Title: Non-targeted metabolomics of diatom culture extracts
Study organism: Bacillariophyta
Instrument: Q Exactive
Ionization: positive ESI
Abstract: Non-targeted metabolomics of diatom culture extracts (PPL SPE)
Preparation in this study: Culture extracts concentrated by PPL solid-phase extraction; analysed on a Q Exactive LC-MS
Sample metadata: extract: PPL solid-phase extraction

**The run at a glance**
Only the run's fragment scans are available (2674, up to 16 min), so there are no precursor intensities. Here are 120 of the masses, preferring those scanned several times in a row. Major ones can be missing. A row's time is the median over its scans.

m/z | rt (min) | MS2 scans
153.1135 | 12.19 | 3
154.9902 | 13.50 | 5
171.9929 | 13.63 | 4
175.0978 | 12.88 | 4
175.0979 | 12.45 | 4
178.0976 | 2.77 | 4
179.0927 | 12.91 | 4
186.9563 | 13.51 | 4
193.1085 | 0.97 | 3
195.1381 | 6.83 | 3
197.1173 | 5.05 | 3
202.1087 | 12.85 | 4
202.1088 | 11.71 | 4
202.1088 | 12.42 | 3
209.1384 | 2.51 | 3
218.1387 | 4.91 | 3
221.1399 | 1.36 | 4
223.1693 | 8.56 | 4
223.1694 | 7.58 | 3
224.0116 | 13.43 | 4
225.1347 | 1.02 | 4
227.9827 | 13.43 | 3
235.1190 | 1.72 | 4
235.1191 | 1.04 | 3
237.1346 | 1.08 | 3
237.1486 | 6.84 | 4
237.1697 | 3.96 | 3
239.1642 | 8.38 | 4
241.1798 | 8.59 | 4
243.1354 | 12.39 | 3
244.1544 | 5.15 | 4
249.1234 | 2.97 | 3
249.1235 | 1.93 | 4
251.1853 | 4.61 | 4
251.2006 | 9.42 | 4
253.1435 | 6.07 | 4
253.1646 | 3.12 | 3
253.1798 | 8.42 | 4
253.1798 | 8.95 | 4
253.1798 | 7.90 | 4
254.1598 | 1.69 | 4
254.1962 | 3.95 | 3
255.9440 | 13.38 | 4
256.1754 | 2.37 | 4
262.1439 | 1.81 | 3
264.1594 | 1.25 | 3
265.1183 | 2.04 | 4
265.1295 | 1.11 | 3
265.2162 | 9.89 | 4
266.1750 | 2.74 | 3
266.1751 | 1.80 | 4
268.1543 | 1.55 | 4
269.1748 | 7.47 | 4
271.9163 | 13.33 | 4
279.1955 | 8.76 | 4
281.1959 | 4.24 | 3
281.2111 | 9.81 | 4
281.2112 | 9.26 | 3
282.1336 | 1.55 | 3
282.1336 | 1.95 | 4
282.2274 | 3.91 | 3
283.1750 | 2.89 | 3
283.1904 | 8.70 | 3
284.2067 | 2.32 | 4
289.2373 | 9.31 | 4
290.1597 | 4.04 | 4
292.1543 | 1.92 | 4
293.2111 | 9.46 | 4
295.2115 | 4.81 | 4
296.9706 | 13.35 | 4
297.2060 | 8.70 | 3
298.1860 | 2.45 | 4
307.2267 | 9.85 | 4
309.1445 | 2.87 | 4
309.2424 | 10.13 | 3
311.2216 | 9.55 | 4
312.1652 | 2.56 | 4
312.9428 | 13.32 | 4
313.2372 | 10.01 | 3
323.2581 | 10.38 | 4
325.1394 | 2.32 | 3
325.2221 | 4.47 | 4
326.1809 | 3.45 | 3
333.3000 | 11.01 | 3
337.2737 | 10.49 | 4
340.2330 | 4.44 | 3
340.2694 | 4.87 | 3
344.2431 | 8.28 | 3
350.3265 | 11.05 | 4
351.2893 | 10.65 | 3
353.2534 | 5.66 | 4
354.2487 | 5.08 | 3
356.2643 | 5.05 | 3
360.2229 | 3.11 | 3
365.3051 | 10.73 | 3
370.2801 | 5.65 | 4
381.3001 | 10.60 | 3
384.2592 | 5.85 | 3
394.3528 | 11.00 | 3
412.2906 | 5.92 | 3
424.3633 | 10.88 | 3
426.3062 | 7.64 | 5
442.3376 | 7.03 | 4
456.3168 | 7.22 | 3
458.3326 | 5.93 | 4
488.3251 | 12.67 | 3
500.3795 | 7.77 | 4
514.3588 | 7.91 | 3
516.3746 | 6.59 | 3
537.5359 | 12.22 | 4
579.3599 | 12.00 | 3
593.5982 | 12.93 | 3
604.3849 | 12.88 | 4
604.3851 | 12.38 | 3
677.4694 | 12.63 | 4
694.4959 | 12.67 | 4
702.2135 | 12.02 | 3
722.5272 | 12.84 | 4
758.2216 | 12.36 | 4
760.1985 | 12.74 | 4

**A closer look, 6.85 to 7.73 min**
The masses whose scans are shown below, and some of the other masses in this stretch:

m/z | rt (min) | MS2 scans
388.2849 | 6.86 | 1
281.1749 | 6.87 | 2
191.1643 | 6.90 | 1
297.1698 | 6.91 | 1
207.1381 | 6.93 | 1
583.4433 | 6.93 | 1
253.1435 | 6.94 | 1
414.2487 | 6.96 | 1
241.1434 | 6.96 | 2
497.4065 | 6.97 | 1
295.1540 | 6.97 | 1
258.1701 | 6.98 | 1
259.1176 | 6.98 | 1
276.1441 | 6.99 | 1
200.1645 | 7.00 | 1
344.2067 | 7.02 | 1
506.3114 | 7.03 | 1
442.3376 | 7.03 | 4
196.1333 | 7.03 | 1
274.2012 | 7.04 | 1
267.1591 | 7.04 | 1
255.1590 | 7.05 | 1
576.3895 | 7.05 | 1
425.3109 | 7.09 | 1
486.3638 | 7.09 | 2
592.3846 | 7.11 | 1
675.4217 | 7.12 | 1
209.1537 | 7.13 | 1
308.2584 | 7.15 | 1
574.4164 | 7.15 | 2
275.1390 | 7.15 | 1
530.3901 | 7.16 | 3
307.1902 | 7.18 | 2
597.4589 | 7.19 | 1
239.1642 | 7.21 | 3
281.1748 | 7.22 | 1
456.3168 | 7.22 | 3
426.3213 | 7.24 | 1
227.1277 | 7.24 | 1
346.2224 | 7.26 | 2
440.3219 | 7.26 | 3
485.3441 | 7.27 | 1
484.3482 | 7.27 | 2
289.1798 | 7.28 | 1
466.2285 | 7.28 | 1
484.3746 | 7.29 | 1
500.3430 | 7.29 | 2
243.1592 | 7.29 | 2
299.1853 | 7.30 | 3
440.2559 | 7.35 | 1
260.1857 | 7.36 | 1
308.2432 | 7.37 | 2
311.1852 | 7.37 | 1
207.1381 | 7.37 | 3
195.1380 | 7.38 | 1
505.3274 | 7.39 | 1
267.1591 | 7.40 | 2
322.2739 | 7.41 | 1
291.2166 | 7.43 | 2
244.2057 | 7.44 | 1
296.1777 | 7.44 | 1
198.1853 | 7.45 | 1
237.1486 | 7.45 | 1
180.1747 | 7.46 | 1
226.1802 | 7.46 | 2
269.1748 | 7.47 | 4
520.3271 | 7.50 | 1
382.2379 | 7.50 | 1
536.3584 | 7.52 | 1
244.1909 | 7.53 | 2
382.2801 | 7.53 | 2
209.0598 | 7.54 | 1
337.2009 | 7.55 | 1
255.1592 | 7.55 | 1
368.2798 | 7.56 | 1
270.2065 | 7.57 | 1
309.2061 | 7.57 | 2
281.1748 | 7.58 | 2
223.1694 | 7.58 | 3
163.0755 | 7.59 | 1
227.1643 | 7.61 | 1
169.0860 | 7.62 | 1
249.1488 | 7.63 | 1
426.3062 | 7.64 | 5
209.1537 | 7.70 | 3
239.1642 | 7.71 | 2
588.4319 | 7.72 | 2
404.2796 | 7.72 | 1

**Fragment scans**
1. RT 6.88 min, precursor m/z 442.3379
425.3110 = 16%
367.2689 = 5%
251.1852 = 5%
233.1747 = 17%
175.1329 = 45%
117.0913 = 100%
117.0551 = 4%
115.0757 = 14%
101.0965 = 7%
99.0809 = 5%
[M+NH4]+ of C21H44O8, probably PPG (7), CC(O)COC(C)COC(C)COC(C)COC(C)COC(C)COC(C)CO.
Chance of each structure for C21H44O8 [M+NH4]+:
  PPG (7), CC(O)COC(C)COC(C)COC(C)COC(C)COC(C)COC(C)CO (0.75)
  CC(O)COCC(C)OCC(C)OCC(C)OCC(C)OCC(C)OCC(C)O (0.04)
  not listed (0.21)
Annotated peaks:
  99.0809 C6H11O+
  101.0965 C6H13O+
  115.0757 C6H11O2+
  117.0913 C6H13O2+
  175.1329 C9H19O3+
  233.1747 C12H25O4+
  251.1852 C12H27O5+
  425.3110 C21H45O8+

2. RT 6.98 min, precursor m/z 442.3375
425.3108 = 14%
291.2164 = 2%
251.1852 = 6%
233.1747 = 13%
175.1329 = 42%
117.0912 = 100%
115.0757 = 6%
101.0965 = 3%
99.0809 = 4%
[M+NH4]+ of C21H44O8, probably PPG (7), CC(O)COC(C)COC(C)COC(C)COC(C)COC(C)COC(C)CO.
Chance of each structure for C21H44O8 [M+NH4]+:
  PPG (7), CC(O)COC(C)COC(C)COC(C)COC(C)COC(C)COC(C)CO (0.76)
  CC(O)COCC(C)OCC(C)OCC(C)OCC(C)OCC(C)OCC(C)O (0.04)
  not listed (0.20)
Annotated peaks:
  115.0757 C6H11O2+
  117.0912 C6H13O2+
  175.1329 C9H19O3+
  233.1747 C12H25O4+
  251.1852 C12H27O5+

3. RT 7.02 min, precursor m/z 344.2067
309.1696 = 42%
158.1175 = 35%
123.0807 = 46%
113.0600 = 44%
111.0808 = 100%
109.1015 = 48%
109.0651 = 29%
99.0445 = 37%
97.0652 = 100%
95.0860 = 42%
Ion formula C17H30NO6+; adduct and structure open.
Annotated peaks:
  95.0860 C7H11+
  97.0652 C6H9O+
  99.0445 C5H7O2+
  109.0651 C7H9O+
  109.1015 C8H13+
  111.0808 C7H11O+
  113.0600 C6H9O2+
  158.1175 C8H16NO2+
  309.1696 C17H25O5+

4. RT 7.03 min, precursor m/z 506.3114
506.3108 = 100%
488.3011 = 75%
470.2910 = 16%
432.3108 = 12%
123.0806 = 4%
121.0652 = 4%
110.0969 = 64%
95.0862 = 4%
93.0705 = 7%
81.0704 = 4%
Ion formula probably C28H44NO7+.
Annotated peaks:
  81.0704 C6H9+
  93.0705 C7H9+
  95.0862 C7H11+
  110.0969 C7H12N+
  121.0652 C8H9O+
  470.2910 C28H40NO5+
  488.3011 C28H42NO6+
  506.3108 precursor

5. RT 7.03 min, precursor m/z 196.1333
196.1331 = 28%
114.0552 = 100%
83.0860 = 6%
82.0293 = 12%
Ion formula C11H18NO2+; adduct and structure open.
Annotated peaks:
  82.0293 C4H4NO+
  83.0860 C6H11+
  114.0552 C5H8NO2+
  196.1331 precursor

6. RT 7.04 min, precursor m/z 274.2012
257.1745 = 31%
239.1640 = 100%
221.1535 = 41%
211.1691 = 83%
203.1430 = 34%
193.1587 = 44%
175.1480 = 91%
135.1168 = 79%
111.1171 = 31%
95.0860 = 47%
C14H28NO4+; most likely C14H24O4 as [M+NH4]+. No structure assigned.
Annotated peaks:
  95.0860 C7H11+
  111.1171 C8H15+
  135.1168 C10H15+
  175.1480 C13H19+
  193.1587 C13H21O+
  203.1430 C14H19O+
  211.1691 C13H23O2+
  221.1535 C14H21O2+
  239.1640 C14H23O3+

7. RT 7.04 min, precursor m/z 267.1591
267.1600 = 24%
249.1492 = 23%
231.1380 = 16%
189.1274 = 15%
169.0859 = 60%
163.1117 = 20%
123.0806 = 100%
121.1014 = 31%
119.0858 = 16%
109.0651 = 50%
Ion formula C15H23O4+; adduct and structure open.
Annotated peaks:
  109.0651 C7H9O+
  119.0858 C9H11+
  163.1117 C11H15O+
  169.0859 C9H13O3+
  189.1274 C13H17O+
  231.1380 C15H19O2+
  249.1492 C15H21O3+
  267.1600 precursor

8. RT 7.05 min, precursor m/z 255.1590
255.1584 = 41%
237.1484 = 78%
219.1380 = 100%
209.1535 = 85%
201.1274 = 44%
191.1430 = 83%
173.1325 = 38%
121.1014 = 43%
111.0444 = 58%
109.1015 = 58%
C14H23O4+; most likely C14H22O4 as [M+H]+. No structure assigned.
Annotated peaks:
  109.1015 C8H13+
  111.0444 C6H7O2+
  173.1325 C13H17+
  191.1430 C13H19O+
  201.1274 C14H17O+
  209.1535 C13H21O2+
  219.1380 C14H19O2+
  237.1484 C14H21O3+
  255.1584 precursor

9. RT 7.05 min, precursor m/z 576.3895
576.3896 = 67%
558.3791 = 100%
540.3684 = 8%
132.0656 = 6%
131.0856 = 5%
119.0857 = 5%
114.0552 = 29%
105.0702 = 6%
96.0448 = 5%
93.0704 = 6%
Ion formula C33H54NO7+; adduct and structure open.
Annotated peaks:
  93.0704 C7H9+
  96.0448 C5H6NO+
  105.0702 C8H9+
  114.0552 C5H8NO2+
  119.0857 C9H11+
  131.0856 C10H11+
  132.0656 C5H10NO3+
  540.3684 C33H50NO5+
  558.3791 C33H52NO6+
  576.3896 precursor

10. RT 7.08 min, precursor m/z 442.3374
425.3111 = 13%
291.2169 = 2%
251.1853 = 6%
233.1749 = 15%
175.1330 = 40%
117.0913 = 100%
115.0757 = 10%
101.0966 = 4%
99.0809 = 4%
[M+NH4]+ of C21H44O8, probably PPG (7), CC(O)COC(C)COC(C)COC(C)COC(C)COC(C)COC(C)CO.
Chance of each structure for C21H44O8 [M+NH4]+:
  PPG (7), CC(O)COC(C)COC(C)COC(C)COC(C)COC(C)COC(C)CO (0.76)
  CC(O)COCC(C)OCC(C)OCC(C)OCC(C)OCC(C)OCC(C)O (0.04)
  not listed (0.20)
Annotated peaks:
  99.0809 C6H11O+
  101.0966 C6H13O+
  115.0757 C6H11O2+
  117.0913 C6H13O2+
  175.1330 C9H19O3+
  233.1749 C12H25O4+
  251.1853 C12H27O5+
  425.3111 C21H45O8+

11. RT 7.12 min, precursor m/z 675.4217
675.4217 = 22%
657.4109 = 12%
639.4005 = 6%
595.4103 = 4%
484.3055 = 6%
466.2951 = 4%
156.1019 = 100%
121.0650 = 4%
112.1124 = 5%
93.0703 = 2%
Candidate ion formulas, none certain: C37H59N2O9+, score 0.77. If right, neutral C37H58N2O9, [M+H]+. Under C37H59N2O9+: assigned product ions: 657.4109 C37H57N2O8+, 639.4005 C37H55N2O7+, 156.1019 C8H14NO2+, 112.1124 C7H14N+.

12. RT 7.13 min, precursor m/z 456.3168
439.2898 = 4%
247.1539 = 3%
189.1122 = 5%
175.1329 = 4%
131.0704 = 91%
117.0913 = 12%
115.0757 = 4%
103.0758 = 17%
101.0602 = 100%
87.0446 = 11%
C21H46NO9+; most likely C21H42O9 as [M+NH4]+. No structure assigned.
Annotated peaks:
  87.0446 C4H7O2+
  101.0602 C5H9O2+
  103.0758 C5H11O2+
  117.0913 C6H13O2+
  131.0704 C6H11O3+
  189.1122 C9H17O4+

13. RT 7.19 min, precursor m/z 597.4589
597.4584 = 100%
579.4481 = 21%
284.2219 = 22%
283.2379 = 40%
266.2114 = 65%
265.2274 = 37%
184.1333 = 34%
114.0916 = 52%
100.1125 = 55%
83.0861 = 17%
Fragments with one fitting formula: 114.0916 C6H12NO+, 100.1125 C6H14N+, 83.0861 C6H11+.

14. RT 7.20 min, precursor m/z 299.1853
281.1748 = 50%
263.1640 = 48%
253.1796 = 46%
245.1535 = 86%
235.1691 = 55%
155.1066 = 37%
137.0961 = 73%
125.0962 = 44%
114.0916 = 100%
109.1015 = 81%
Ion formula C16H27O5+; adduct and structure open.
Annotated peaks:
  109.1015 C8H13+
  125.0962 C8H13O+
  137.0961 C9H13O+
  155.1066 C9H15O2+
  235.1691 C15H23O2+
  245.1535 C16H21O2+
  281.1748 C16H25O4+

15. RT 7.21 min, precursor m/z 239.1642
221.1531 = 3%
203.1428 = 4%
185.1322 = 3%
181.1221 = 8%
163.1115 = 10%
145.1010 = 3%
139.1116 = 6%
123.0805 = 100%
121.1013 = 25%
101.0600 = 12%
C14H23O3+; most likely C14H22O3 as [M+H]+. No structure assigned.
Annotated peaks:
  101.0600 C5H9O2+
  139.1116 C9H15O+
  163.1115 C11H15O+
  181.1221 C11H17O2+

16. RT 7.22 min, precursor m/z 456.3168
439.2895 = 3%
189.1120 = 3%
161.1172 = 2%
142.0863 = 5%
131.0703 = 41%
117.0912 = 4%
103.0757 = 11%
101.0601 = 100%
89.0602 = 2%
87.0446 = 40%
C21H46NO9+; most likely C21H42O9 as [M+NH4]+. No structure assigned.
Annotated peaks:
  87.0446 C4H7O2+
  101.0601 C5H9O2+
  103.0757 C5H11O2+
  117.0912 C6H13O2+
  131.0703 C6H11O3+

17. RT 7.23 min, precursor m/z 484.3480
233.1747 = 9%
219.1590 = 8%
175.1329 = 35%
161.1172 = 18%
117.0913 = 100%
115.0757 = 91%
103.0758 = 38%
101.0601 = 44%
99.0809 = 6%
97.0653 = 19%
C23H50NO9+; most likely C23H46O9 as [M+NH4]+. No structure assigned.
Annotated peaks:
  97.0653 C6H9O+
  99.0809 C6H11O+
  101.0601 C5H9O2+
  103.0758 C5H11O2+
  115.0757 C6H11O2+
  117.0913 C6H13O2+
  161.1172 C8H17O3+
  175.1329 C9H19O3+
  219.1590 C11H23O4+
  233.1747 C12H25O4+

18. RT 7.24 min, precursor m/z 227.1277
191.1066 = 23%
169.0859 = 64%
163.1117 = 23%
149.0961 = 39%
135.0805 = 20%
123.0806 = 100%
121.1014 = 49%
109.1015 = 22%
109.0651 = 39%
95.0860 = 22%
C12H19O4+; most likely C12H18O4 as [M+H]+. No structure assigned.
Annotated peaks:
  95.0860 C7H11+
  109.0651 C7H9O+
  109.1015 C8H13+
  135.0805 C9H11O+
  149.0961 C10H13O+
  163.1117 C11H15O+
  169.0859 C9H13O3+
  191.1066 C12H15O2+

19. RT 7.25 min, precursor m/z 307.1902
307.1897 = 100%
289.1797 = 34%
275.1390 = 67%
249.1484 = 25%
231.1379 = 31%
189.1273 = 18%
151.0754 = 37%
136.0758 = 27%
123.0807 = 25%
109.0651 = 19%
Ion formula C18H27O4+; adduct and structure open.
Annotated peaks:
  109.0651 C7H9O+
  151.0754 C9H11O2+
  189.1273 C13H17O+
  231.1379 C15H19O2+
  249.1484 C15H21O3+
  307.1897 precursor

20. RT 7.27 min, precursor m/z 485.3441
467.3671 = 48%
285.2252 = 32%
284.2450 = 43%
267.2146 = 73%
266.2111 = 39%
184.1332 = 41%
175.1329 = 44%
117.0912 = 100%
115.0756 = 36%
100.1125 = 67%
Fragments with one fitting formula: 117.0912 C6H13O2+, 115.0756 C6H11O2+, 100.1125 C6H14N+.

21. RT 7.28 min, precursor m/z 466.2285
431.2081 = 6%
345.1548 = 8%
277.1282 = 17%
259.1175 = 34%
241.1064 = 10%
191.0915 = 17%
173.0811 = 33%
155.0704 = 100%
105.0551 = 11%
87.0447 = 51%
[M+NH4]+ of C20H32O11, probably CC(O)CC(=O)OC(C)CC(=O)OC(C)CC(=O)OC(C)CC(=O)OC(C)CC(=O)O.
Chance of each structure for C20H32O11 [M+NH4]+:
  CC(O)CC(=O)OC(C)CC(=O)OC(C)CC(=O)OC(C)CC(=O)OC(C)CC(=O)O (0.72)
  not listed (0.28)
Annotated peaks:
  87.0447 C4H7O2+
  105.0551 C4H9O3+
  155.0704 C8H11O3+
  173.0811 C8H13O4+
  191.0915 C8H15O5+
  259.1175 C12H19O6+
  277.1282 C12H21O7+
  345.1548 C16H25O8+

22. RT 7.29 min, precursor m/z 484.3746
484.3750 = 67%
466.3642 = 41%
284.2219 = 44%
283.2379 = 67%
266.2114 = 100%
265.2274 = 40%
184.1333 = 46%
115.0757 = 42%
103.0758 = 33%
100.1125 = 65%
C26H50N3O5+; most likely C26H49N3O5 as [M+H]+. No structure assigned.
Annotated peaks:
  100.1125 C6H14N+
  103.0758 C5H11O2+
  115.0757 C6H11O2+
  184.1333 C10H18NO2+
  265.2274 C16H29N2O+
  266.2114 C16H28NO2+
  466.3642 C26H48N3O4+
  484.3750 precursor

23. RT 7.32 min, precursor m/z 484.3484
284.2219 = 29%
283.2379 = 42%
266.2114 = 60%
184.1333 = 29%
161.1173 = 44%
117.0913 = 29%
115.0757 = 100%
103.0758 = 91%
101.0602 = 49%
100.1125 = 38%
Ion formula probably C23H50NO9+. This scan alone may not settle the call.
Annotated peaks:
  101.0602 C5H9O2+
  103.0758 C5H11O2+
  115.0757 C6H11O2+
  117.0913 C6H13O2+
  161.1173 C8H17O3+
  184.1333 C10H18NO2+
  266.2114 C16H28NO2+

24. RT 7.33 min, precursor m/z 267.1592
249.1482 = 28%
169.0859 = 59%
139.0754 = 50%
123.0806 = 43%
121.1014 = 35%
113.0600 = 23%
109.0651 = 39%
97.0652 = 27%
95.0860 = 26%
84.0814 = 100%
Fragments with one fitting formula: 113.0600 C6H9O2+, 109.0651 C7H9O+, 97.0652 C6H9O+, 95.0860 C7H11+, 84.0814 C5H10N+.

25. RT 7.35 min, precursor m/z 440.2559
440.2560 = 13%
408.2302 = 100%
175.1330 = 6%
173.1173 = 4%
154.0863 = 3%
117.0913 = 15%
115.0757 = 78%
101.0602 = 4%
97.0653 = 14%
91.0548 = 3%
Neutral losses: CH4O to 408.2302. Candidate ion formulas, none certain: C23H39NO5P+, score 0.74. If right, neutral C23H38NO5P, [M+H]+. Under C23H39NO5P+: peaks explained: 408.2302 C22H35NO4P+, 117.0913 C6H13O2+, 115.0757 C6H11O2+, 101.0602 C5H9O2+, 97.0653 C6H9O+.

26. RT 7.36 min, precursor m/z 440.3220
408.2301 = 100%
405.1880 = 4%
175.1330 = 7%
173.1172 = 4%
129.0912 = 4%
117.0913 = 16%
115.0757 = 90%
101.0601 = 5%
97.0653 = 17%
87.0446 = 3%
C21H46NO8+; most likely C21H42O8 as [M+NH4]+. No structure assigned.
Annotated peaks:
  97.0653 C6H9O+
  101.0601 C5H9O2+
  115.0757 C6H11O2+
  117.0913 C6H13O2+
  175.1330 C9H19O3+

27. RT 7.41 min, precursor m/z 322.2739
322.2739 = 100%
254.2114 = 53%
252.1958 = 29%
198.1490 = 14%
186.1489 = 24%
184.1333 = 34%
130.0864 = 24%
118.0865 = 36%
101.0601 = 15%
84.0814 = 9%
C20H36NO2+; most likely C20H35NO2 as [M+H]+. No structure assigned.
Annotated peaks:
  84.0814 C5H10N+
  101.0601 C5H9O2+
  118.0865 C5H12NO2+
  130.0864 C6H12NO2+
  184.1333 C10H18NO2+
  186.1489 C10H20NO2+
  198.1490 C11H20NO2+
  252.1958 C15H26NO2+
  254.2114 C15H28NO2+
  322.2739 precursor

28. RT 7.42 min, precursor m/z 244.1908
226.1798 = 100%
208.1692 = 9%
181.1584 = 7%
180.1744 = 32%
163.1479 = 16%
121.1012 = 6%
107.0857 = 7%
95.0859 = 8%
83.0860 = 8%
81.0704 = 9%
C13H26NO3+; most likely C13H25NO3 as [M+H]+. No structure assigned.

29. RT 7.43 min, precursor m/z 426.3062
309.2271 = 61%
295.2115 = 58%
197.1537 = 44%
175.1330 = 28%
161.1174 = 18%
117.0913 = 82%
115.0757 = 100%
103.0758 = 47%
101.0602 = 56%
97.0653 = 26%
Fragments with one fitting formula: 161.1174 C8H17O3+, 117.0913 C6H13O2+, 115.0757 C6H11O2+, 103.0758 C5H11O2+, 101.0602 C5H9O2+, 97.0653 C6H9O+.

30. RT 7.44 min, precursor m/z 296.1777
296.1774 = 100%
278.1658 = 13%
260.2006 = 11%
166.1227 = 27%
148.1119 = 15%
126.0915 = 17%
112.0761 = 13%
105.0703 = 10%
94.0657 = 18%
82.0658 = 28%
Ion formula probably C17H27ClNO+.
Annotated peaks:
  82.0658 C5H8N+
  94.0657 C6H8N+
  105.0703 C8H9+
  112.0761 C6H10NO+
  126.0915 C7H12NO+
  148.1119 C10H14N+
  166.1227 C10H16NO+
  296.1774 precursor

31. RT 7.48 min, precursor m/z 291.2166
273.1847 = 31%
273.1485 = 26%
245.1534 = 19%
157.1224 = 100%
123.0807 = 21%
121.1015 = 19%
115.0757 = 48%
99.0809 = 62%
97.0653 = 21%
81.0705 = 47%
C15H31O5+; most likely C15H30O5 as [M+H]+. No structure assigned.
Annotated peaks:
  81.0705 C6H9+
  97.0653 C6H9O+
  99.0809 C6H11O+
  115.0757 C6H11O2+
  157.1224 C9H17O2+

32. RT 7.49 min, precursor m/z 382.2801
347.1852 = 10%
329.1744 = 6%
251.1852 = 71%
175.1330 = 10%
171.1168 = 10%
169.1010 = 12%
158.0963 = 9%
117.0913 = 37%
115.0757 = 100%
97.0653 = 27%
C18H40NO7+; most likely C18H36O7 as [M+NH4]+. No structure assigned.
Annotated peaks:
  97.0653 C6H9O+
  115.0757 C6H11O2+
  117.0913 C6H13O2+
  158.0963 C11H12N+
  169.1010 C13H13+
  171.1168 C13H15+
  175.1330 C9H19O3+
  251.1852 C12H27O5+

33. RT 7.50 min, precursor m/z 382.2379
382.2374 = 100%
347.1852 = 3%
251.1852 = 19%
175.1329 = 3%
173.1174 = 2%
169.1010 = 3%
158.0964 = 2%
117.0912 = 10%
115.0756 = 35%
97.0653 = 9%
Ion formula probably C24H32NO3+. This ion alone may not settle the call.
Annotated peaks:
  97.0653 C6H9O+
  115.0756 C6H11O2+
  117.0912 C6H13O2+
  158.0964 C11H12N+
  169.1010 C13H13+
  173.1174 C9H17O3+
  175.1329 C9H19O3+
  382.2374 precursor

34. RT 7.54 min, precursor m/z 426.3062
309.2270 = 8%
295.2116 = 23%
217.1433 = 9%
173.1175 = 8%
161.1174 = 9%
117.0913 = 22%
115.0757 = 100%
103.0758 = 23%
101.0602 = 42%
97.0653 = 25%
C20H44NO8+; most likely C20H40O8 as [M+NH4]+. No structure assigned.
Annotated peaks:
  97.0653 C6H9O+
  101.0602 C5H9O2+
  103.0758 C5H11O2+
  115.0757 C6H11O2+
  117.0913 C6H13O2+
  161.1174 C8H17O3+
  173.1175 C9H17O3+
  217.1433 C11H21O4+
  295.2116 C14H31O6+

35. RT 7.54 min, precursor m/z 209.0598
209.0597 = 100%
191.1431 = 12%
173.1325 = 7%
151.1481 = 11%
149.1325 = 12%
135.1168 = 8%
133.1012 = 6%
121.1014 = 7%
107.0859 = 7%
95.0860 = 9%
Ion formula probably C14H9O2+.

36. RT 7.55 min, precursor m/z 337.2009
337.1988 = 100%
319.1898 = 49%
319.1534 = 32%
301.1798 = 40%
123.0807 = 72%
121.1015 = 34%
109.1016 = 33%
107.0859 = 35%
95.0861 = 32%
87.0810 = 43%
Neutral losses: 2 H2O to 301.1798. Fragments with one fitting formula: 109.1016 C8H13+, 107.0859 C8H11+, 95.0861 C7H11+, 87.0810 C5H11O+.

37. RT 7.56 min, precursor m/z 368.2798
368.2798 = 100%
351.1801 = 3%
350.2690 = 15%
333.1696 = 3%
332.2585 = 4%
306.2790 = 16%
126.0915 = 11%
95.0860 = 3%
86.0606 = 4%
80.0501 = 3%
Ion formula C21H38NO4+; adduct and structure open.
Annotated peaks:
  80.0501 C5H6N+
  86.0606 C4H8NO+
  95.0860 C7H11+
  126.0915 C7H12NO+
  332.2585 C21H34NO2+
  350.2690 C21H36NO3+
  368.2798 precursor

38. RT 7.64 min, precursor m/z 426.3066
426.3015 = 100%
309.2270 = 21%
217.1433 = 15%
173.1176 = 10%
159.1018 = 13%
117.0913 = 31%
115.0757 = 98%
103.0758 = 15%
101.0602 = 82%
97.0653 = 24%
Fragments with one fitting formula: 173.1176 C9H17O3+, 159.1018 C8H15O3+, 117.0913 C6H13O2+, 115.0757 C6H11O2+, 103.0758 C5H11O2+, 101.0602 C5H9O2+, 97.0653 C6H9O+. Candidate ion formulas, none certain: C20H44NO8+, score 0.39.

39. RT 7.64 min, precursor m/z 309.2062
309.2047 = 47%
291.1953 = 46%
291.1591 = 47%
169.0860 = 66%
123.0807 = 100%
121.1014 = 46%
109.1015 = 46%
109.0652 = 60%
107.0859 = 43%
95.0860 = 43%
Ion formula C18H29O4+; adduct and structure open. This scan alone may not settle the call.
Annotated peaks:
  95.0860 C7H11+
  107.0859 C8H11+
  109.0652 C7H9O+
  109.1015 C8H13+
  169.0860 C9H13O3+
  309.2047 precursor

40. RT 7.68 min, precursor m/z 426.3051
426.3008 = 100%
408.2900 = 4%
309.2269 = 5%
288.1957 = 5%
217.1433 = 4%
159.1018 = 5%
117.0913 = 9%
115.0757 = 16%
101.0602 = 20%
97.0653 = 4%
Fragments with one fitting formula: 159.1018 C8H15O3+, 117.0913 C6H13O2+, 115.0757 C6H11O2+, 101.0602 C5H9O2+, 97.0653 C6H9O+.

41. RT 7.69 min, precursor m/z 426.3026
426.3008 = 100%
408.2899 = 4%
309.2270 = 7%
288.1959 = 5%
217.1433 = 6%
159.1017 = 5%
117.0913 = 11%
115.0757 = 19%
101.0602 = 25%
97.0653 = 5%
Fragments with one fitting formula: 159.1017 C8H15O3+, 117.0913 C6H13O2+, 115.0757 C6H11O2+, 101.0602 C5H9O2+, 97.0653 C6H9O+. Candidate ion formulas, none certain: C24H44NO3S+, score 0.13.

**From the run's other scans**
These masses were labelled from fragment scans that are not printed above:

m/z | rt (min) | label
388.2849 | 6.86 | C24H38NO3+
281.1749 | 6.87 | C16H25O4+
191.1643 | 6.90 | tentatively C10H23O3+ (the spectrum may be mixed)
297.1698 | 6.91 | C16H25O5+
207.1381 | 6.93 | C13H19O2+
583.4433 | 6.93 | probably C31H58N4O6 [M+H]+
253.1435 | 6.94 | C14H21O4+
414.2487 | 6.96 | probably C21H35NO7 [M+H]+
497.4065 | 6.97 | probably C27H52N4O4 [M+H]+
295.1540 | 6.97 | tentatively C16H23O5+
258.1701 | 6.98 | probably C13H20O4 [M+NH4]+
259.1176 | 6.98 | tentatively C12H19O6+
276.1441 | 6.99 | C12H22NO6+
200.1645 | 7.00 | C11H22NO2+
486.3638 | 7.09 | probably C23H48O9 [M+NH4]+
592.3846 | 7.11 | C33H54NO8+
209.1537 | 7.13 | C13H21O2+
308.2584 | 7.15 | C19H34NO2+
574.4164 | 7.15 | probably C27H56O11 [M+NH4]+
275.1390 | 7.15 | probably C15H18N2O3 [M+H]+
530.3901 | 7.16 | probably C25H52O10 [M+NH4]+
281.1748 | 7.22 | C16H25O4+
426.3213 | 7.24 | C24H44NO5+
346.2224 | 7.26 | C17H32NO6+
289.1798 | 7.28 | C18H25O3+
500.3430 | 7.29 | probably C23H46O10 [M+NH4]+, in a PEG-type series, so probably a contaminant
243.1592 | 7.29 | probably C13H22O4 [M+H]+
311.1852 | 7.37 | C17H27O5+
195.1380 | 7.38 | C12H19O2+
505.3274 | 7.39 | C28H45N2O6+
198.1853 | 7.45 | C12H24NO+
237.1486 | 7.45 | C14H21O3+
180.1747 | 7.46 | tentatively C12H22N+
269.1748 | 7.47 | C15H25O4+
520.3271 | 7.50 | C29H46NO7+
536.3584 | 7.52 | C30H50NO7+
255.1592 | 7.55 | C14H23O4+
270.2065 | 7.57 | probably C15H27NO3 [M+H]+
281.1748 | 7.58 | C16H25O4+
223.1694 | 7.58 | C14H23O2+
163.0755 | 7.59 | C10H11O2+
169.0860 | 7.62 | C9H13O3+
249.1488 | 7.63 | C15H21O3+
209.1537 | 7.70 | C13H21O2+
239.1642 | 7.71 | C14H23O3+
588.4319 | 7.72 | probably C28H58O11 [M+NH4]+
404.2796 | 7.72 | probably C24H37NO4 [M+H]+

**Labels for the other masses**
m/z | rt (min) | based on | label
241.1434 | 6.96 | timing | probably [M+H]+ of the molecule that gives 258.1701 (C13H20O4)
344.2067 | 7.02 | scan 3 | C17H30NO6+
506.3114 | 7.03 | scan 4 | tentatively C28H44NO7+
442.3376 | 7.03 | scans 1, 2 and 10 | likely PPG (7), C21H44O8 [M+NH4]+, usually a lab contaminant
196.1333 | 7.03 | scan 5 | C11H18NO2+
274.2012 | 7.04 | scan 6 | probably C14H24O4 [M+NH4]+
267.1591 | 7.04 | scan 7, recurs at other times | C15H23O4+ (perhaps background, or a peak's tail)
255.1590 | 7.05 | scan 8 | probably C14H22O4 [M+H]+
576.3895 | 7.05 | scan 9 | C33H54NO7+
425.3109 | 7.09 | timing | probably [M+H]+ of the molecule that gives 442.3376 (likely PPG (7)), usually a lab contaminant
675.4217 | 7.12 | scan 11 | unknown
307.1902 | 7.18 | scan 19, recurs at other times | C18H27O4+ (perhaps background, or a peak's tail)
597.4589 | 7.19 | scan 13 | unknown
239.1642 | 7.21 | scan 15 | probably C14H22O3 [M+H]+
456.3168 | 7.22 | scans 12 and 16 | probably C21H42O9 [M+NH4]+, in a PEG-type series, so probably a contaminant
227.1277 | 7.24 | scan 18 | probably C12H18O4 [M+H]+
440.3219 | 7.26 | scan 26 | probably C21H42O8 [M+NH4]+
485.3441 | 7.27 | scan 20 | unknown
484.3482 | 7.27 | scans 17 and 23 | probably C23H46O9 [M+NH4]+
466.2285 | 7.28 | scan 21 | likely CC(O)CC(=O)OC(C)CC(=O)OC(C)CC(=O)OC(C)CC(=O)OC(C)CC(=O)O, C20H32O11 [M+NH4]+
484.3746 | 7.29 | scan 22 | probably C26H49N3O5 [M+H]+
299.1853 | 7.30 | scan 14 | C16H27O5+
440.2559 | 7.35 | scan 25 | unknown
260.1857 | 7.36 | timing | probably [M+NH4]+ of the molecule that gives 243.1592 (C13H22O4)
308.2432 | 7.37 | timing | probably [M+NH4]+ of the molecule that gives 291.2166 (C15H30O5)
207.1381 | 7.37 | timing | probably [M+H-2H2O]+ of the molecule that gives 243.1592 (C13H22O4)
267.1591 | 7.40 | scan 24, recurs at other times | unknown (perhaps background, or a peak's tail)
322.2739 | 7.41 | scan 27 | probably C20H35NO2 [M+H]+
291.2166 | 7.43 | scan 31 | probably C15H30O5 [M+H]+
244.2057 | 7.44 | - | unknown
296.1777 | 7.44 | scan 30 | tentatively C17H27ClNO+
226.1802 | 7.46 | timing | probably [M+H-H2O]+ of the molecule that gives 244.1909 (C13H25NO3)
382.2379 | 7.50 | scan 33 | tentatively C24H32NO3+
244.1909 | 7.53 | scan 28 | probably C13H25NO3 [M+H]+
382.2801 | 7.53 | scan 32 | probably C18H36O7 [M+NH4]+
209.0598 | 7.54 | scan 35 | tentatively C14H9O2+
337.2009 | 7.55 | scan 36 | unknown
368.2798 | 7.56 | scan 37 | C21H38NO4+
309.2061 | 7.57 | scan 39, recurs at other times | probably C18H29O4+ (perhaps background, or a peak's tail)
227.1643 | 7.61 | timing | probably [M+H-NH3]+ of the molecule that gives 244.1909 (C13H25NO3)
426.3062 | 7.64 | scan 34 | probably C20H40O8 [M+NH4]+

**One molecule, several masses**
- At 6.98 min, 2 masses probably come from one molecule, C13H20O4: 258.1701 [M+NH4]+ and 241.1434 [M+H]+.
- At 7.03 min, 2 masses probably come from one molecule, likely PPG (7) (C21H44O8), usually a lab contaminant: 442.3376 [M+NH4]+ and 425.3109 [M+H]+.
- At 7.29 min, 3 masses probably come from one molecule, C13H22O4: 243.1592 [M+H]+, 260.1857 [M+NH4]+ and 207.1381 [M+H-2H2O]+.
- At 7.43 min, 2 masses probably come from one molecule, C15H30O5: 291.2166 [M+H]+ and 308.2432 [M+NH4]+.
- At 7.53 min, 3 masses probably come from one molecule, C13H25NO3: 244.1909 [M+H]+, 226.1802 [M+H-H2O]+ and 227.1643 [M+H-NH3]+.